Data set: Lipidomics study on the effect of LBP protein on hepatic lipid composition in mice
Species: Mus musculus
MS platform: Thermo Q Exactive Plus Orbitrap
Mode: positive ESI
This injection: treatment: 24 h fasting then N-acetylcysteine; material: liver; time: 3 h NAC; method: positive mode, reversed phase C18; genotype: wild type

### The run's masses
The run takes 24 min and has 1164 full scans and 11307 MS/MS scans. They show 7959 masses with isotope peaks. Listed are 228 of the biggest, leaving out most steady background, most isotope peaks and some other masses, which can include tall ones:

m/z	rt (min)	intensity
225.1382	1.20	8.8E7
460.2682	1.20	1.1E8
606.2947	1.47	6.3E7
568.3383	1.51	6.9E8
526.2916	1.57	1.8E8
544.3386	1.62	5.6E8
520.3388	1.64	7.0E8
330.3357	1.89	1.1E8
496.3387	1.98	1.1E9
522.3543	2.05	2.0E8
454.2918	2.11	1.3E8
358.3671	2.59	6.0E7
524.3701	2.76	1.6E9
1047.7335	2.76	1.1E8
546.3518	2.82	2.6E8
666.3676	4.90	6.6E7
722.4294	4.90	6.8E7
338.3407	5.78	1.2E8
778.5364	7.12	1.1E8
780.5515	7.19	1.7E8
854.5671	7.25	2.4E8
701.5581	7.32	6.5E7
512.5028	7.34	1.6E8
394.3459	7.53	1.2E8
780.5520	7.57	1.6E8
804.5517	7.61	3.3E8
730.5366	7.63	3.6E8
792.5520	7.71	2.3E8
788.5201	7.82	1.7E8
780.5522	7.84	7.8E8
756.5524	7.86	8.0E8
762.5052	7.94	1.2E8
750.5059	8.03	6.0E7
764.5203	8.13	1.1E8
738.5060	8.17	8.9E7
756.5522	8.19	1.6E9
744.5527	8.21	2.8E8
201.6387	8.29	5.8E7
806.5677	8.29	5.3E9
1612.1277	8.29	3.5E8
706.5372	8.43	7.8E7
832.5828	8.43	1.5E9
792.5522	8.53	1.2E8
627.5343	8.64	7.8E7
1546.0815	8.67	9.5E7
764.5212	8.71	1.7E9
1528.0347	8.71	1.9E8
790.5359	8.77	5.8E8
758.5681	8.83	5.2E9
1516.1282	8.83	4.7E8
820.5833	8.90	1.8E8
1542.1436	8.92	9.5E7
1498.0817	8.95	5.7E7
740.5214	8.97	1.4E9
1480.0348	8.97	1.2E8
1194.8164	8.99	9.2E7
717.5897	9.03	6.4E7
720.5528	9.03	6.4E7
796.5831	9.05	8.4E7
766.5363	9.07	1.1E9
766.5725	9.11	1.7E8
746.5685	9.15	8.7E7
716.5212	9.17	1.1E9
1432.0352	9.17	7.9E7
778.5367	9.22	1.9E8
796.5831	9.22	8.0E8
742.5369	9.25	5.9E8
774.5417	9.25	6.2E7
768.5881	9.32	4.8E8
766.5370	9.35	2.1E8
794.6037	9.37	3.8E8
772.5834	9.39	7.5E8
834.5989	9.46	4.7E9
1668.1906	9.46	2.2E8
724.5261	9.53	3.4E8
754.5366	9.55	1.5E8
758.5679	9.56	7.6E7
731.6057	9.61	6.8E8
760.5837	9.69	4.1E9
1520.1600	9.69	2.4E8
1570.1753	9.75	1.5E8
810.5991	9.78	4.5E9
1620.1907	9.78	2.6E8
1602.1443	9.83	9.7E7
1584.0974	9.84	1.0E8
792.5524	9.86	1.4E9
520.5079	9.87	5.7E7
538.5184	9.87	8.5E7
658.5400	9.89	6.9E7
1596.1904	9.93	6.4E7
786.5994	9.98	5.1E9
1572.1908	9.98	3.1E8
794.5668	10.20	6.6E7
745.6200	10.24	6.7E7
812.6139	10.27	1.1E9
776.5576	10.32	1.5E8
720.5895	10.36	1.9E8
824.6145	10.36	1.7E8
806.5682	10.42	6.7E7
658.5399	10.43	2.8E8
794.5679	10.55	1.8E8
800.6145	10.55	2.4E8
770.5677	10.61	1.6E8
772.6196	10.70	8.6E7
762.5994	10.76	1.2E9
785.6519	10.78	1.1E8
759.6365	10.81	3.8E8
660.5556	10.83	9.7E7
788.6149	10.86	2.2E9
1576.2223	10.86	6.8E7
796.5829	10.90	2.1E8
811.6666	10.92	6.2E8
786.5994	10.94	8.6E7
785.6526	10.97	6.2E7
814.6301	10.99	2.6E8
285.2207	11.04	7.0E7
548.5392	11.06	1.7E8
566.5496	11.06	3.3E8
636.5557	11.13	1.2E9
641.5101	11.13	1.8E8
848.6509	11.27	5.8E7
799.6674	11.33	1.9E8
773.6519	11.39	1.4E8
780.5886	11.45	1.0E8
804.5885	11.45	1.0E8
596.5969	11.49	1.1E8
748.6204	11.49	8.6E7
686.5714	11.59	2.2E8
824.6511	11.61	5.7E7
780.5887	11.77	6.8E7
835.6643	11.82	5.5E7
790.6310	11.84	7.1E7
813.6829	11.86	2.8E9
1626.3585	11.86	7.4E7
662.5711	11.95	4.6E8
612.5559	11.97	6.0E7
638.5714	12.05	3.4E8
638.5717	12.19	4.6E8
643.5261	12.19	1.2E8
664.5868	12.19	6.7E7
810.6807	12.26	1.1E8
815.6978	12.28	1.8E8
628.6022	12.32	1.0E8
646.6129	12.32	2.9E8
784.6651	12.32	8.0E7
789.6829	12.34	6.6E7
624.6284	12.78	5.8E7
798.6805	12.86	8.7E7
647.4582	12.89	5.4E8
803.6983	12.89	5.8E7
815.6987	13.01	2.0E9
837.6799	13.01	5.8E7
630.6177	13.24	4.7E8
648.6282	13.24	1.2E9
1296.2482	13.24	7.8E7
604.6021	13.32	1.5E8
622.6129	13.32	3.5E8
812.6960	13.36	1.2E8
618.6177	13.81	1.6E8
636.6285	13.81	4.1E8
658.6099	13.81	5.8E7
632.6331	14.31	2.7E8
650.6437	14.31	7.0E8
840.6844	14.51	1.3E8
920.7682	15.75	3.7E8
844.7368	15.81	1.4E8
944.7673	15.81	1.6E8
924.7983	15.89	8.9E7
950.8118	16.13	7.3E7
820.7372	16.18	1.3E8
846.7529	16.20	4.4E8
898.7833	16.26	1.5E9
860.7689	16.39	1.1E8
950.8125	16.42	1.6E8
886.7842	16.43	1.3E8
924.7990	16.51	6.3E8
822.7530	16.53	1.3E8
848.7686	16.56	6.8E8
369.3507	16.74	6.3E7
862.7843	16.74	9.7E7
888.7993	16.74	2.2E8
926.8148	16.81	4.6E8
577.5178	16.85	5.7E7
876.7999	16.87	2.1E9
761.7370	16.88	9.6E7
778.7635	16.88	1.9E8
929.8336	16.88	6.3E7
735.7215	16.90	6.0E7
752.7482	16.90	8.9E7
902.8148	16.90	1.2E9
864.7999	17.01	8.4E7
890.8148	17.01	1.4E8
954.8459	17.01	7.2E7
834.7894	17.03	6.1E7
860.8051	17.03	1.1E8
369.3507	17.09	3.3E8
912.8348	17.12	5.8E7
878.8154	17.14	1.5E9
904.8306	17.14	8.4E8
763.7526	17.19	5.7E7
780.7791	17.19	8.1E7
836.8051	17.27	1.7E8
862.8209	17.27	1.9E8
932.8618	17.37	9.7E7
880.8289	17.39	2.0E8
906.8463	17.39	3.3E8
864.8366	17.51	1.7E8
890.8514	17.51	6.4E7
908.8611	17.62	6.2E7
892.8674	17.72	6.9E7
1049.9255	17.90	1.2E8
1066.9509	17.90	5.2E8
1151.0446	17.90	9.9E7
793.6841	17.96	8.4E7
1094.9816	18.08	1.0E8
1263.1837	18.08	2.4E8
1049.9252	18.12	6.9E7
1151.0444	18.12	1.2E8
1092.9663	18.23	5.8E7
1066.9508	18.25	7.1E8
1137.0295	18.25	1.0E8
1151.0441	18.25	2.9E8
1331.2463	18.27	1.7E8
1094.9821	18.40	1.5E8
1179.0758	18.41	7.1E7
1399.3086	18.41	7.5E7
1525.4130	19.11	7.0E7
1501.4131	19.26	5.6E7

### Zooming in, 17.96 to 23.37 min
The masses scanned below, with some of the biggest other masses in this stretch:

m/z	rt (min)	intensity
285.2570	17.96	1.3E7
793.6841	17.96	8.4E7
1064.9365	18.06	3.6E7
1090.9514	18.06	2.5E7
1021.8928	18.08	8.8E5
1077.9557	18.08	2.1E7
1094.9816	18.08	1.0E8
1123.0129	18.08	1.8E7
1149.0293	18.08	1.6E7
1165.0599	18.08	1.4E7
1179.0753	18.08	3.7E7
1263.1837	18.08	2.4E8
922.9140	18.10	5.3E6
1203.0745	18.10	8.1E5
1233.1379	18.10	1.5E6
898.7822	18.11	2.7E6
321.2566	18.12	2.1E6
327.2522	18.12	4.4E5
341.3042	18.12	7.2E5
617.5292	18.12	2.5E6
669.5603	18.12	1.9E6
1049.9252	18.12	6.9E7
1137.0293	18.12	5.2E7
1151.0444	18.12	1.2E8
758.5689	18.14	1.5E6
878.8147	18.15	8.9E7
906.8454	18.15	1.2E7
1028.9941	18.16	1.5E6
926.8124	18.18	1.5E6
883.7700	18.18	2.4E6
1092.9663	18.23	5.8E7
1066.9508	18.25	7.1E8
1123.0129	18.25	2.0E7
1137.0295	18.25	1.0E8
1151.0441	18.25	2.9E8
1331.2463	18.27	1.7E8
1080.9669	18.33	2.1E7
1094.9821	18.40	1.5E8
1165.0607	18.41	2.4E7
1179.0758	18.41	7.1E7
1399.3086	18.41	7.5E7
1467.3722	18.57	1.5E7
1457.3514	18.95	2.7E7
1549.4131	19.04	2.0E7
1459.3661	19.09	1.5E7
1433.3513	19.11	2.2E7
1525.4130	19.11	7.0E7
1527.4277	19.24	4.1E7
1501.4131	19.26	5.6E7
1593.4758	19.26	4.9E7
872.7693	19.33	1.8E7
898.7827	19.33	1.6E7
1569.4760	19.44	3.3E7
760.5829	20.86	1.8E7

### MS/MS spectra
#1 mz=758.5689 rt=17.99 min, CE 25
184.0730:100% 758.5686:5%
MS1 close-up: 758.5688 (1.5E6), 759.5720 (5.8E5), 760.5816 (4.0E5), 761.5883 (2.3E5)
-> Lipid: PC 34:2 (C42H80NO8P, [M+H]+).
Peak assignments:
- m/z 184.0730 C5H15NO4P+
- m/z 758.5686 C42H81NO8P+ precursor

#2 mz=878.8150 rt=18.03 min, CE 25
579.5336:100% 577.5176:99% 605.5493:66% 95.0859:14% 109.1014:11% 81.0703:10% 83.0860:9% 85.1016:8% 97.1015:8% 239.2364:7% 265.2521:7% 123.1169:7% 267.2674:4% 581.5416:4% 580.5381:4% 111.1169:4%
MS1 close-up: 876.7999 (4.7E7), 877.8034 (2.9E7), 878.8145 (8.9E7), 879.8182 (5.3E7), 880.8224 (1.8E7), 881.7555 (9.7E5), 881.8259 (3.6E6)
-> Level 3: TG 52:1 | C55H104O6 | [M+NH4]+. Sum composition; the individual chains are not resolved.
Peak assignments:
- m/z 81.0703 C6H9+
- m/z 83.0860 C6H11+
- m/z 85.1016 C6H13+
- m/z 95.0859 C7H11+
- m/z 97.1015 C7H13+
- m/z 109.1014 C8H13+
- m/z 111.1169 C8H15+
- m/z 123.1169 C9H15+
- m/z 239.2364 C16H31O+
- m/z 265.2521 C18H33O+
- m/z 577.5176 C37H69O4+
- m/z 579.5336 C37H71O4+
- m/z 605.5493 C39H73O4+

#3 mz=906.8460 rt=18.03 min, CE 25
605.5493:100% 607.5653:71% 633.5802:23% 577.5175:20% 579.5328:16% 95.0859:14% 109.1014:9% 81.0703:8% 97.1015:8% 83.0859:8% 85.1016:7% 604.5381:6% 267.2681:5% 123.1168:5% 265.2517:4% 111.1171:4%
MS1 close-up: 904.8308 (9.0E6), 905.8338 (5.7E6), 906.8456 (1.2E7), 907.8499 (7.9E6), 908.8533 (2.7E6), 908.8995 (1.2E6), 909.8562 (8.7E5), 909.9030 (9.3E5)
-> Lipid: TG 54:1 (C57H108O6, [M+NH4]+). Only the total of carbons and double bonds is known.
Peak assignments:
- m/z 81.0703 C6H9+
- m/z 83.0859 C6H11+
- m/z 85.1016 C6H13+
- m/z 95.0859 C7H11+
- m/z 97.1015 C7H13+
- m/z 109.1014 C8H13+
- m/z 111.1171 C8H15+
- m/z 123.1168 C9H15+
- m/z 267.2681 C18H35O+
- m/z 577.5175 C37H69O4+
- m/z 605.5493 C39H73O4+
- m/z 607.5653 C39H75O4+
- m/z 633.5802 C41H77O4+

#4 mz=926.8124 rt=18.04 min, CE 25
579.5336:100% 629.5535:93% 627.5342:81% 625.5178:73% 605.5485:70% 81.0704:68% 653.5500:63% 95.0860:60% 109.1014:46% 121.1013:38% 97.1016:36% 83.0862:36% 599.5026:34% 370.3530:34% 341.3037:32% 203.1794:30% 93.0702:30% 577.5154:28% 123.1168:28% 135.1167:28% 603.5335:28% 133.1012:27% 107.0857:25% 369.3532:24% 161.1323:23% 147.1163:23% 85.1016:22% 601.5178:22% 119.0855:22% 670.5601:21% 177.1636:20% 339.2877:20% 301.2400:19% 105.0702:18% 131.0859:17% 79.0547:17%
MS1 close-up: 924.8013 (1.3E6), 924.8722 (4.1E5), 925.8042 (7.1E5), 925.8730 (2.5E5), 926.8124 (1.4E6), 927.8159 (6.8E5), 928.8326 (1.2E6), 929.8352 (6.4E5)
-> triacylglycerol; TG 56:5; C59H104O6; [M+NH4]+.
Peak assignments:
- m/z 79.0547 C6H7+
- m/z 81.0704 C6H9+
- m/z 83.0862 C6H11+
- m/z 85.1016 C6H13+
- m/z 93.0702 C7H9+
- m/z 95.0860 C7H11+
- m/z 97.1016 C7H13+
- m/z 105.0702 C8H9+
- m/z 107.0857 C8H11+
- m/z 109.1014 C8H13+
- m/z 119.0855 C9H11+
- m/z 121.1013 C9H13+
- m/z 123.1168 C9H15+
- m/z 131.0859 C10H11+
- m/z 133.1012 C10H13+
- m/z 135.1167 C10H15+
- m/z 147.1163 C11H15+
- m/z 161.1323 C12H17+
- m/z 177.1636 C13H21+
- m/z 203.1794 C15H23+
- m/z 301.2400 C20H31NO+•
- m/z 369.3532 C27H45+
- m/z 579.5336 C37H71O4+
- m/z 599.5026 C39H67O4+
- m/z 601.5178 C39H69O4+
- m/z 603.5335 C39H71O4+
- m/z 625.5178 C41H69O4+
- m/z 627.5342 C41H71O4+
- m/z 629.5535 C41H73O4+
- m/z 653.5500 C43H73O4+

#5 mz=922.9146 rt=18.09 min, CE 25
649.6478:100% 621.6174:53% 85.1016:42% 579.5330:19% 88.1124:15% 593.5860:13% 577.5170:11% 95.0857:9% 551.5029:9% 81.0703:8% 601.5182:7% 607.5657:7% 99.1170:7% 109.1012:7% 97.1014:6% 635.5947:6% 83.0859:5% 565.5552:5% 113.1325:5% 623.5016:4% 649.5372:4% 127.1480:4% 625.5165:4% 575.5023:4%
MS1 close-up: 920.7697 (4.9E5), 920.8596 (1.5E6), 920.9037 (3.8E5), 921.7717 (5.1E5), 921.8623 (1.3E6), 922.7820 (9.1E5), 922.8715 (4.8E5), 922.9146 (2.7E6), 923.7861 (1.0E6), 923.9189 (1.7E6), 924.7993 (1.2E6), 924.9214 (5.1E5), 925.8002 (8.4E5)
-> Ion C59H120NO5+, likely [M+NH4]+ of C59H116O5; structure open.
Peak assignments:
- m/z 81.0703 C6H9+
- m/z 83.0859 C6H11+
- m/z 85.1016 C6H13+
- m/z 95.0857 C7H11+
- m/z 97.1014 C7H13+
- m/z 99.1170 C7H15+
- m/z 109.1012 C8H13+
- m/z 113.1325 C8H17+
- m/z 127.1480 C9H19+
- m/z 565.5552 C37H73O3+
- m/z 593.5860 C39H77O3+
- m/z 621.6174 C41H81O3+
- m/z 649.6478 C43H85O3+

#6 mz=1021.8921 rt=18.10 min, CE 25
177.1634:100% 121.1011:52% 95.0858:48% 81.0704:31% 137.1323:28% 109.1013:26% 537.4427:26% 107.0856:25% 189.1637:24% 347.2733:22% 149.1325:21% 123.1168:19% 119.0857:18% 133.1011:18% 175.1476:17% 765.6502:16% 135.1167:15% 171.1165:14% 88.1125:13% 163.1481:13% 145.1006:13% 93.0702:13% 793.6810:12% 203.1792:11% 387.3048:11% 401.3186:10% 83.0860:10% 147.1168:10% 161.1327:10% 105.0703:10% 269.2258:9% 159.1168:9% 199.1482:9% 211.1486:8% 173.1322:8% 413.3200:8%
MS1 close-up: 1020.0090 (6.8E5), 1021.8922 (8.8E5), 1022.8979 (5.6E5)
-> Tentative composition C65H122KO5+.
Peak assignments:
- m/z 81.0704 C6H9+
- m/z 83.0860 C6H11+
- m/z 93.0702 C7H9+
- m/z 95.0858 C7H11+
- m/z 105.0703 C8H9+
- m/z 107.0856 C8H11+
- m/z 109.1013 C8H13+
- m/z 119.0857 C9H11+
- m/z 121.1011 C9H13+
- m/z 123.1168 C9H15+
- m/z 133.1011 C10H13+
- m/z 135.1167 C10H15+
- m/z 137.1323 C10H17+
- m/z 145.1006 C11H13+
- m/z 147.1168 C11H15+
- m/z 149.1325 C11H17+
- m/z 159.1168 C12H15+
- m/z 161.1327 C12H17+
- m/z 163.1481 C12H19+
- m/z 171.1165 C13H15+
- m/z 173.1322 C13H17+
- m/z 175.1476 C13H19+
- m/z 177.1634 C13H21+
- m/z 189.1637 C14H21+
- m/z 199.1482 C15H19+
- m/z 203.1792 C15H23+
- m/z 211.1486 C16H19+
- m/z 269.2258 C20H29+
- m/z 401.3186 C25H46KO+
- m/z 765.6502 C49H90KO3+

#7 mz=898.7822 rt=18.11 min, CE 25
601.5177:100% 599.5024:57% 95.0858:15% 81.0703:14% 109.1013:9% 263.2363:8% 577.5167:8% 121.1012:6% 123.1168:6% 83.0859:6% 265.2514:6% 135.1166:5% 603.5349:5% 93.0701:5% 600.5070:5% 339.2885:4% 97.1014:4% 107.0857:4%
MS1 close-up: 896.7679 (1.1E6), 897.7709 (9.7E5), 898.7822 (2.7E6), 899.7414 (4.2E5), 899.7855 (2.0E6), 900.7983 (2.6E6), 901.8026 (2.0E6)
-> Composition C55H105NNaO6+; not identified further. This ion alone may not settle the call.
Peak assignments:
- m/z 81.0703 C6H9+
- m/z 83.0859 C6H11+
- m/z 93.0701 C7H9+
- m/z 95.0858 C7H11+
- m/z 97.1014 C7H13+
- m/z 107.0857 C8H11+
- m/z 109.1013 C8H13+
- m/z 121.1012 C9H13+
- m/z 123.1168 C9H15+
- m/z 135.1166 C10H15+
- m/z 265.2514 C16H34NaO+
- m/z 577.5167 C35H70NaO4+
- m/z 599.5024 C37H68NaO4+

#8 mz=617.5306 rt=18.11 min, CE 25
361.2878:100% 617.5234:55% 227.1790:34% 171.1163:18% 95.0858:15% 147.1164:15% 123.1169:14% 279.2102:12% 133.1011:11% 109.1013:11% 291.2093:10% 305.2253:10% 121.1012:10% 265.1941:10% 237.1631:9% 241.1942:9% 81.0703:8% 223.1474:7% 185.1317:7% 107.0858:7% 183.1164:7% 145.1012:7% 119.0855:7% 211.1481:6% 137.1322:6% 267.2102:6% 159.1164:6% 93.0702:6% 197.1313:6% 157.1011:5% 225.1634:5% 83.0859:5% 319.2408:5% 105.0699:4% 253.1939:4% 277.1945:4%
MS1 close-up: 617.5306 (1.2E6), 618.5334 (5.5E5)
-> Small ions: 159.1164 C12H15+, 157.1011 C12H13+, 147.1164 C11H15+, 145.1012 C11H13+, 137.1322 C10H17+, 133.1011 C10H13+, 123.1169 C9H15+, 121.1012 C9H13+, 119.0855 C9H11+, 109.1013 C8H13+, 107.0858 C8H11+, 95.0858 C7H11+, 93.0702 C7H9+, 81.0703 C6H9+.

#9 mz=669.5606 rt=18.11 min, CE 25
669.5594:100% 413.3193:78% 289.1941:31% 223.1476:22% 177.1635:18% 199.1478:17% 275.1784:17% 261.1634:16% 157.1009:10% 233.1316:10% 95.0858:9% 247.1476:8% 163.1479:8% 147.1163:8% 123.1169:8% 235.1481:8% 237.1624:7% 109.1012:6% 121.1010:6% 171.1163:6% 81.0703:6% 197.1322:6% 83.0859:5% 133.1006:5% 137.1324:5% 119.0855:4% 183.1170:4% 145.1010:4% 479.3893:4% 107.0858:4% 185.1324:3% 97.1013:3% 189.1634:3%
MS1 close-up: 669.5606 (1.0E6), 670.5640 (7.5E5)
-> Small ions: 163.1479 C12H19+, 157.1009 C12H13+, 147.1163 C11H15+, 145.1010 C11H13+, 137.1324 C10H17+, 123.1169 C9H15+, 121.1010 C9H13+, 119.0855 C9H11+, 109.1012 C8H13+, 95.0858 C7H11+, 83.0859 C6H11+, 81.0703 C6H9+.

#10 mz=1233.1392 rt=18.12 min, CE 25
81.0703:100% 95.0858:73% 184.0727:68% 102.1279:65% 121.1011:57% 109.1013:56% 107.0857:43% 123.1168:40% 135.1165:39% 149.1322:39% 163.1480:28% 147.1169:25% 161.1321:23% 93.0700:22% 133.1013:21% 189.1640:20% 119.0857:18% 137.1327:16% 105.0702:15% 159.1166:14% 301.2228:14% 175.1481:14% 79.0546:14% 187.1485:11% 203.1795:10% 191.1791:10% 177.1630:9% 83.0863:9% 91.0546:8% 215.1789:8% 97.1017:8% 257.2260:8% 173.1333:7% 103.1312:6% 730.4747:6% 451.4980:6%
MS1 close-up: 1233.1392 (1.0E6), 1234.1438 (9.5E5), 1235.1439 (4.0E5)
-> Small ions: 173.1333 C13H17+, 163.1480 C12H19+, 161.1321 C12H17+, 159.1166 C12H15+, 149.1322 C11H17+, 147.1169 C11H15+, 137.1327 C10H17+, 135.1165 C10H15+, 133.1013 C10H13+, 123.1168 C9H15+, 121.1011 C9H13+, 119.0857 C9H11+, 109.1013 C8H13+, 107.0857 C8H11+, 105.0702 C8H9+, 102.1279 C6H16N+, 97.1017 C7H13+, 95.0858 C7H11+, 93.0700 C7H9+, 91.0546 C7H7+, 83.0863 C6H11+, 81.0703 C6H9+, 79.0546 C6H7+.

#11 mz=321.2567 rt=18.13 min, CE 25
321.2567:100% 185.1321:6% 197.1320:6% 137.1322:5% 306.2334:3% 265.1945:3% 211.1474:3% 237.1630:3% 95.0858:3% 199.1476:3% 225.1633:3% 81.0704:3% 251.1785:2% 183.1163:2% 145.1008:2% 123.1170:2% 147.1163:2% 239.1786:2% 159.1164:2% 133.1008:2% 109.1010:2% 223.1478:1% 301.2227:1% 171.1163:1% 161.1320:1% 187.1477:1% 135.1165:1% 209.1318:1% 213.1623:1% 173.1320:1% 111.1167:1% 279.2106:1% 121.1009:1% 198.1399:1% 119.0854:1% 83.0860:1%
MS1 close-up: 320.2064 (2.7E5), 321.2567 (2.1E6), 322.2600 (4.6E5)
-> Tentative composition C24H33+. The call may need more than this one scan.
Candidates for C24H36O2 [M+H-2H2O]+, with the chance of each:
- CC12CCC(O)CC1=CC(O)C1C2CCC2(C)C(C3=CCCC3)CCC12 23%
- CC#CC(C)(O)C1CCC2C3CC=C4CC(O)CCC4(C)C3CCC21C 5%
- CC12CCC(C3=CCCC3)CC1=CC(O)C1C2CCC2(C)C(O)CCC12 5%
- not listed 67%
Peak assignments:
- m/z 81.0704 C6H9+
- m/z 83.0860 C6H11+
- m/z 95.0858 C7H11+
- m/z 109.1010 C8H13+
- m/z 111.1167 C8H15+
- m/z 119.0854 C9H11+
- m/z 121.1009 C9H13+
- m/z 123.1170 C9H15+
- m/z 133.1008 C10H13+
- m/z 135.1165 C10H15+
- m/z 137.1322 C10H17+
- m/z 145.1008 C11H13+
- m/z 147.1163 C11H15+
- m/z 159.1164 C12H15+
- m/z 161.1320 C12H17+
- m/z 171.1163 C13H15+
- m/z 173.1320 C13H17+
- m/z 183.1163 C14H15+
- m/z 185.1321 C14H17+
- m/z 187.1477 C14H19+
- m/z 197.1320 C15H17+
- m/z 198.1399 C15H18+•
- m/z 199.1476 C15H19+
- m/z 223.1478 C17H19+ (loss of C7H14)
- m/z 225.1633 C17H21+ (loss of C7H12)
- m/z 265.1945 C20H25+ (loss of C4H8)
- m/z 279.2106 C21H27+ (loss of C3H6)
- m/z 306.2334 C23H30+•
- m/z 321.2567 C24H33+ precursor

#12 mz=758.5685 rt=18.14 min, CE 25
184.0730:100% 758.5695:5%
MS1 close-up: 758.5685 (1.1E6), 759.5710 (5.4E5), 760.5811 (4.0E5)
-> [M+H]+ of PC 34:2, C42H80NO8P.
Peak assignments:
- m/z 184.0730 C5H15NO4P+
- m/z 758.5695 C42H81NO8P+ precursor

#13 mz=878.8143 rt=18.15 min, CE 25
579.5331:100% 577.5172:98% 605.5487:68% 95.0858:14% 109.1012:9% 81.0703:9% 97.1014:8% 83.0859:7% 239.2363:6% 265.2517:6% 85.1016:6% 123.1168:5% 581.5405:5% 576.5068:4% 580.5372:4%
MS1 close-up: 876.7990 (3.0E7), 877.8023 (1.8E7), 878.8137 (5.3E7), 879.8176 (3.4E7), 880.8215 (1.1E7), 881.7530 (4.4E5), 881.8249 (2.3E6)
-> Lipid: TG 52:1 (C55H104O6, [M+NH4]+). Sum composition; the individual chains are not resolved.
Peak assignments:
- m/z 81.0703 C6H9+
- m/z 83.0859 C6H11+
- m/z 85.1016 C6H13+
- m/z 95.0858 C7H11+
- m/z 97.1014 C7H13+
- m/z 109.1012 C8H13+
- m/z 123.1168 C9H15+
- m/z 239.2363 C16H31O+
- m/z 579.5331 C37H71O4+
- m/z 605.5487 C39H73O4+

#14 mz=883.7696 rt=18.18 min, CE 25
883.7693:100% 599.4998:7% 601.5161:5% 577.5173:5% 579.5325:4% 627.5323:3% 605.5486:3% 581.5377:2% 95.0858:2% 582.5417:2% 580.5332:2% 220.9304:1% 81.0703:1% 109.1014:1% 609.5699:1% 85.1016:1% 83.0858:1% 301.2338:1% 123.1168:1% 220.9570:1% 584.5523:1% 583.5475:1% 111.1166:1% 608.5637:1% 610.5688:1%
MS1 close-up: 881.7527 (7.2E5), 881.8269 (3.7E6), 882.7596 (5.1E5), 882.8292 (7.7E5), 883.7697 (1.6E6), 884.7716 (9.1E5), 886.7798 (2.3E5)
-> Ion C55H104NaO6+, likely [M+Na]+ of C55H104O6; structure open. Likely class: Glycerolipids.
Peak assignments:
- m/z 81.0703 C6H9+
- m/z 83.0858 C6H11+
- m/z 85.1016 C6H13+
- m/z 95.0858 C7H11+
- m/z 109.1014 C8H13+
- m/z 111.1166 C8H15+
- m/z 123.1168 C9H15+
- m/z 577.5173 C35H70NaO4+
- m/z 579.5325 C35H72NaO4+
- m/z 599.4998 C37H68NaO4+
- m/z 601.5161 C37H70NaO4+
- m/z 627.5323 C39H72NaO4+
- m/z 883.7693 C55H104NaO6+ precursor

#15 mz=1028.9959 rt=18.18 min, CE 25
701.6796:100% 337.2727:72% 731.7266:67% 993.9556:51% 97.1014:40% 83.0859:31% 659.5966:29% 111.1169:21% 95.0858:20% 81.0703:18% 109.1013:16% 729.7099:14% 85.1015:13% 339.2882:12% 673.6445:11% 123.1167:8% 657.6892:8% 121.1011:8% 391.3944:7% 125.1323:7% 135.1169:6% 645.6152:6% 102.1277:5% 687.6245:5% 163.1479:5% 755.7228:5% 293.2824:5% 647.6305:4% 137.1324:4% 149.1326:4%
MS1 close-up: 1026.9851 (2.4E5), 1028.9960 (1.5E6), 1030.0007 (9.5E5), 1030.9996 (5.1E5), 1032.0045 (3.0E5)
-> Small ions: 163.1479 C12H19+, 135.1169 C10H15+, 125.1323 C9H17+, 123.1167 C9H15+, 121.1011 C9H13+, 111.1169 C8H15+, 109.1013 C8H13+, 102.1277 C6H16N+, 97.1014 C7H13+, 95.0858 C7H11+, 85.1015 C6H13+, 83.0859 C6H11+, 81.0703 C6H9+.

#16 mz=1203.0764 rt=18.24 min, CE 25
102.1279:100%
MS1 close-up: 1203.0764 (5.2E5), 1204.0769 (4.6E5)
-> Tentative composition C79H142NO6+. What was isolated is the M+2 isotope of that ion.

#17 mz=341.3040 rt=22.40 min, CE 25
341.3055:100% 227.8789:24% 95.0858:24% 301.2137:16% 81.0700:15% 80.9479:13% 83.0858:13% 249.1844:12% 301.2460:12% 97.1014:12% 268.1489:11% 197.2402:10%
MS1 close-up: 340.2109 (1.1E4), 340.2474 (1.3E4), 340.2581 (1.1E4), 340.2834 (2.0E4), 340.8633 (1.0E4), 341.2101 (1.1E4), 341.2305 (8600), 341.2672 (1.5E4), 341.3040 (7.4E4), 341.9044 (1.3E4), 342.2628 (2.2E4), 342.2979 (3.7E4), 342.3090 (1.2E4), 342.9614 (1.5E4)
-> Composition C21H41O3+; not identified further. A better scan would help confirm this.

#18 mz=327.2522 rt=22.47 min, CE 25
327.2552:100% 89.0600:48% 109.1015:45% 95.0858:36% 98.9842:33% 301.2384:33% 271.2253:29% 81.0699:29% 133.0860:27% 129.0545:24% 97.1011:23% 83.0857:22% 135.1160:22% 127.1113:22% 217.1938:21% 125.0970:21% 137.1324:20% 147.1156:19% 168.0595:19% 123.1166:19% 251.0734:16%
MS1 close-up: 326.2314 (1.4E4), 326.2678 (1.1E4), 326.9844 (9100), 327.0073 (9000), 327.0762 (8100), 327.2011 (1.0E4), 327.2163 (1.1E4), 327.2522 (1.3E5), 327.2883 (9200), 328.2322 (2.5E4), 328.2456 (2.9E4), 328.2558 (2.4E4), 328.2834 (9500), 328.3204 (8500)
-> Tentative composition C19H35O4+.
Peak assignments:
- m/z 81.0699 C6H9+
- m/z 83.0857 C6H11+
- m/z 95.0858 C7H11+
- m/z 97.1011 C7H13+
- m/z 109.1015 C8H13+
- m/z 123.1166 C9H15+
- m/z 125.0970 C8H13O+
- m/z 127.1113 C8H15O+
- m/z 129.0545 C6H9O3+
- m/z 137.1324 C10H17+
- m/z 301.2384 C17H33O4+ (loss of C2H2)
- m/z 327.2552 C19H35O4+ precursor

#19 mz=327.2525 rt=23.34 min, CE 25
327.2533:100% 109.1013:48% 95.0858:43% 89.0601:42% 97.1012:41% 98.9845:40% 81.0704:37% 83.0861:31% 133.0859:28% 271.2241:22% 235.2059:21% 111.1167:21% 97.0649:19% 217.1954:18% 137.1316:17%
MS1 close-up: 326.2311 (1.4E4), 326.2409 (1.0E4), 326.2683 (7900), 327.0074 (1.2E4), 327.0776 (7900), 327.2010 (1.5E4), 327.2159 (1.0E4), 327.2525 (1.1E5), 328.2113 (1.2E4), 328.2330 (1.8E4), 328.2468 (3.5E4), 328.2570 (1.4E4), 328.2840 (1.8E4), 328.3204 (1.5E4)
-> Tentative composition C19H35O4+.
Peak assignments:
- m/z 81.0704 C6H9+
- m/z 83.0861 C6H11+
- m/z 95.0858 C7H11+
- m/z 97.0649 C6H9O+
- m/z 97.1012 C7H13+
- m/z 109.1013 C8H13+
- m/z 111.1167 C8H15+
- m/z 217.1954 C16H25+
- m/z 235.2059 C16H27O+ (loss of C3H8O3)
- m/z 327.2533 C19H35O4+ precursor

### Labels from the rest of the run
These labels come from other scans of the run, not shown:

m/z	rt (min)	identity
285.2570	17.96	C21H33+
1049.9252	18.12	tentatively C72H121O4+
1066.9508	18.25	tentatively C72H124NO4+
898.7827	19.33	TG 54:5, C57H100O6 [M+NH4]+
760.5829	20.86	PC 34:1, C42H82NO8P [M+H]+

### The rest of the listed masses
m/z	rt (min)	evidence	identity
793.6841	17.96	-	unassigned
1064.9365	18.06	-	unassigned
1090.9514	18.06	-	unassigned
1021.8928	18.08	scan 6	tentatively C65H122KO5+
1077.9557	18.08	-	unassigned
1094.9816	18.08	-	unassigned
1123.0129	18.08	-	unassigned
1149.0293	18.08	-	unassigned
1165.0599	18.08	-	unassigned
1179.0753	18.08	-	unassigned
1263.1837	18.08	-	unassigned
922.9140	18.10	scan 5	probably C59H116O5 [M+NH4]+
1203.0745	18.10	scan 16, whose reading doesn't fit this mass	unassigned
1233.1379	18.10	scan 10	unassigned
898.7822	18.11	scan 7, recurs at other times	probably C55H105NNaO6+ (perhaps background, or a peak's tail)
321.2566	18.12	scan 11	tentatively C24H33+
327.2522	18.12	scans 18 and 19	tentatively C19H35O4+
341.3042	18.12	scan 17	probably C21H41O3+
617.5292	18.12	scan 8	unassigned
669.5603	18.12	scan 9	unassigned
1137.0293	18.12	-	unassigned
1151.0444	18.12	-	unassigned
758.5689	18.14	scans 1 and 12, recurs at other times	PC 34:2, C42H80NO8P [M+H]+ (perhaps background, or a peak's tail)
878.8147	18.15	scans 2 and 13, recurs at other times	TG 52:1, C55H104O6 [M+NH4]+ (perhaps background, or a peak's tail)
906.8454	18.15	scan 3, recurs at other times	TG 54:1, C57H108O6 [M+NH4]+ (perhaps background, or a peak's tail)
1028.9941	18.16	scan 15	unassigned
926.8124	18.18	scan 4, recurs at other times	TG 56:5, C59H104O6 [M+NH4]+ (perhaps background, or a peak's tail)
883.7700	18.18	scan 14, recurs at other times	probably C55H104O6 [M+Na]+ (perhaps background, or a peak's tail)
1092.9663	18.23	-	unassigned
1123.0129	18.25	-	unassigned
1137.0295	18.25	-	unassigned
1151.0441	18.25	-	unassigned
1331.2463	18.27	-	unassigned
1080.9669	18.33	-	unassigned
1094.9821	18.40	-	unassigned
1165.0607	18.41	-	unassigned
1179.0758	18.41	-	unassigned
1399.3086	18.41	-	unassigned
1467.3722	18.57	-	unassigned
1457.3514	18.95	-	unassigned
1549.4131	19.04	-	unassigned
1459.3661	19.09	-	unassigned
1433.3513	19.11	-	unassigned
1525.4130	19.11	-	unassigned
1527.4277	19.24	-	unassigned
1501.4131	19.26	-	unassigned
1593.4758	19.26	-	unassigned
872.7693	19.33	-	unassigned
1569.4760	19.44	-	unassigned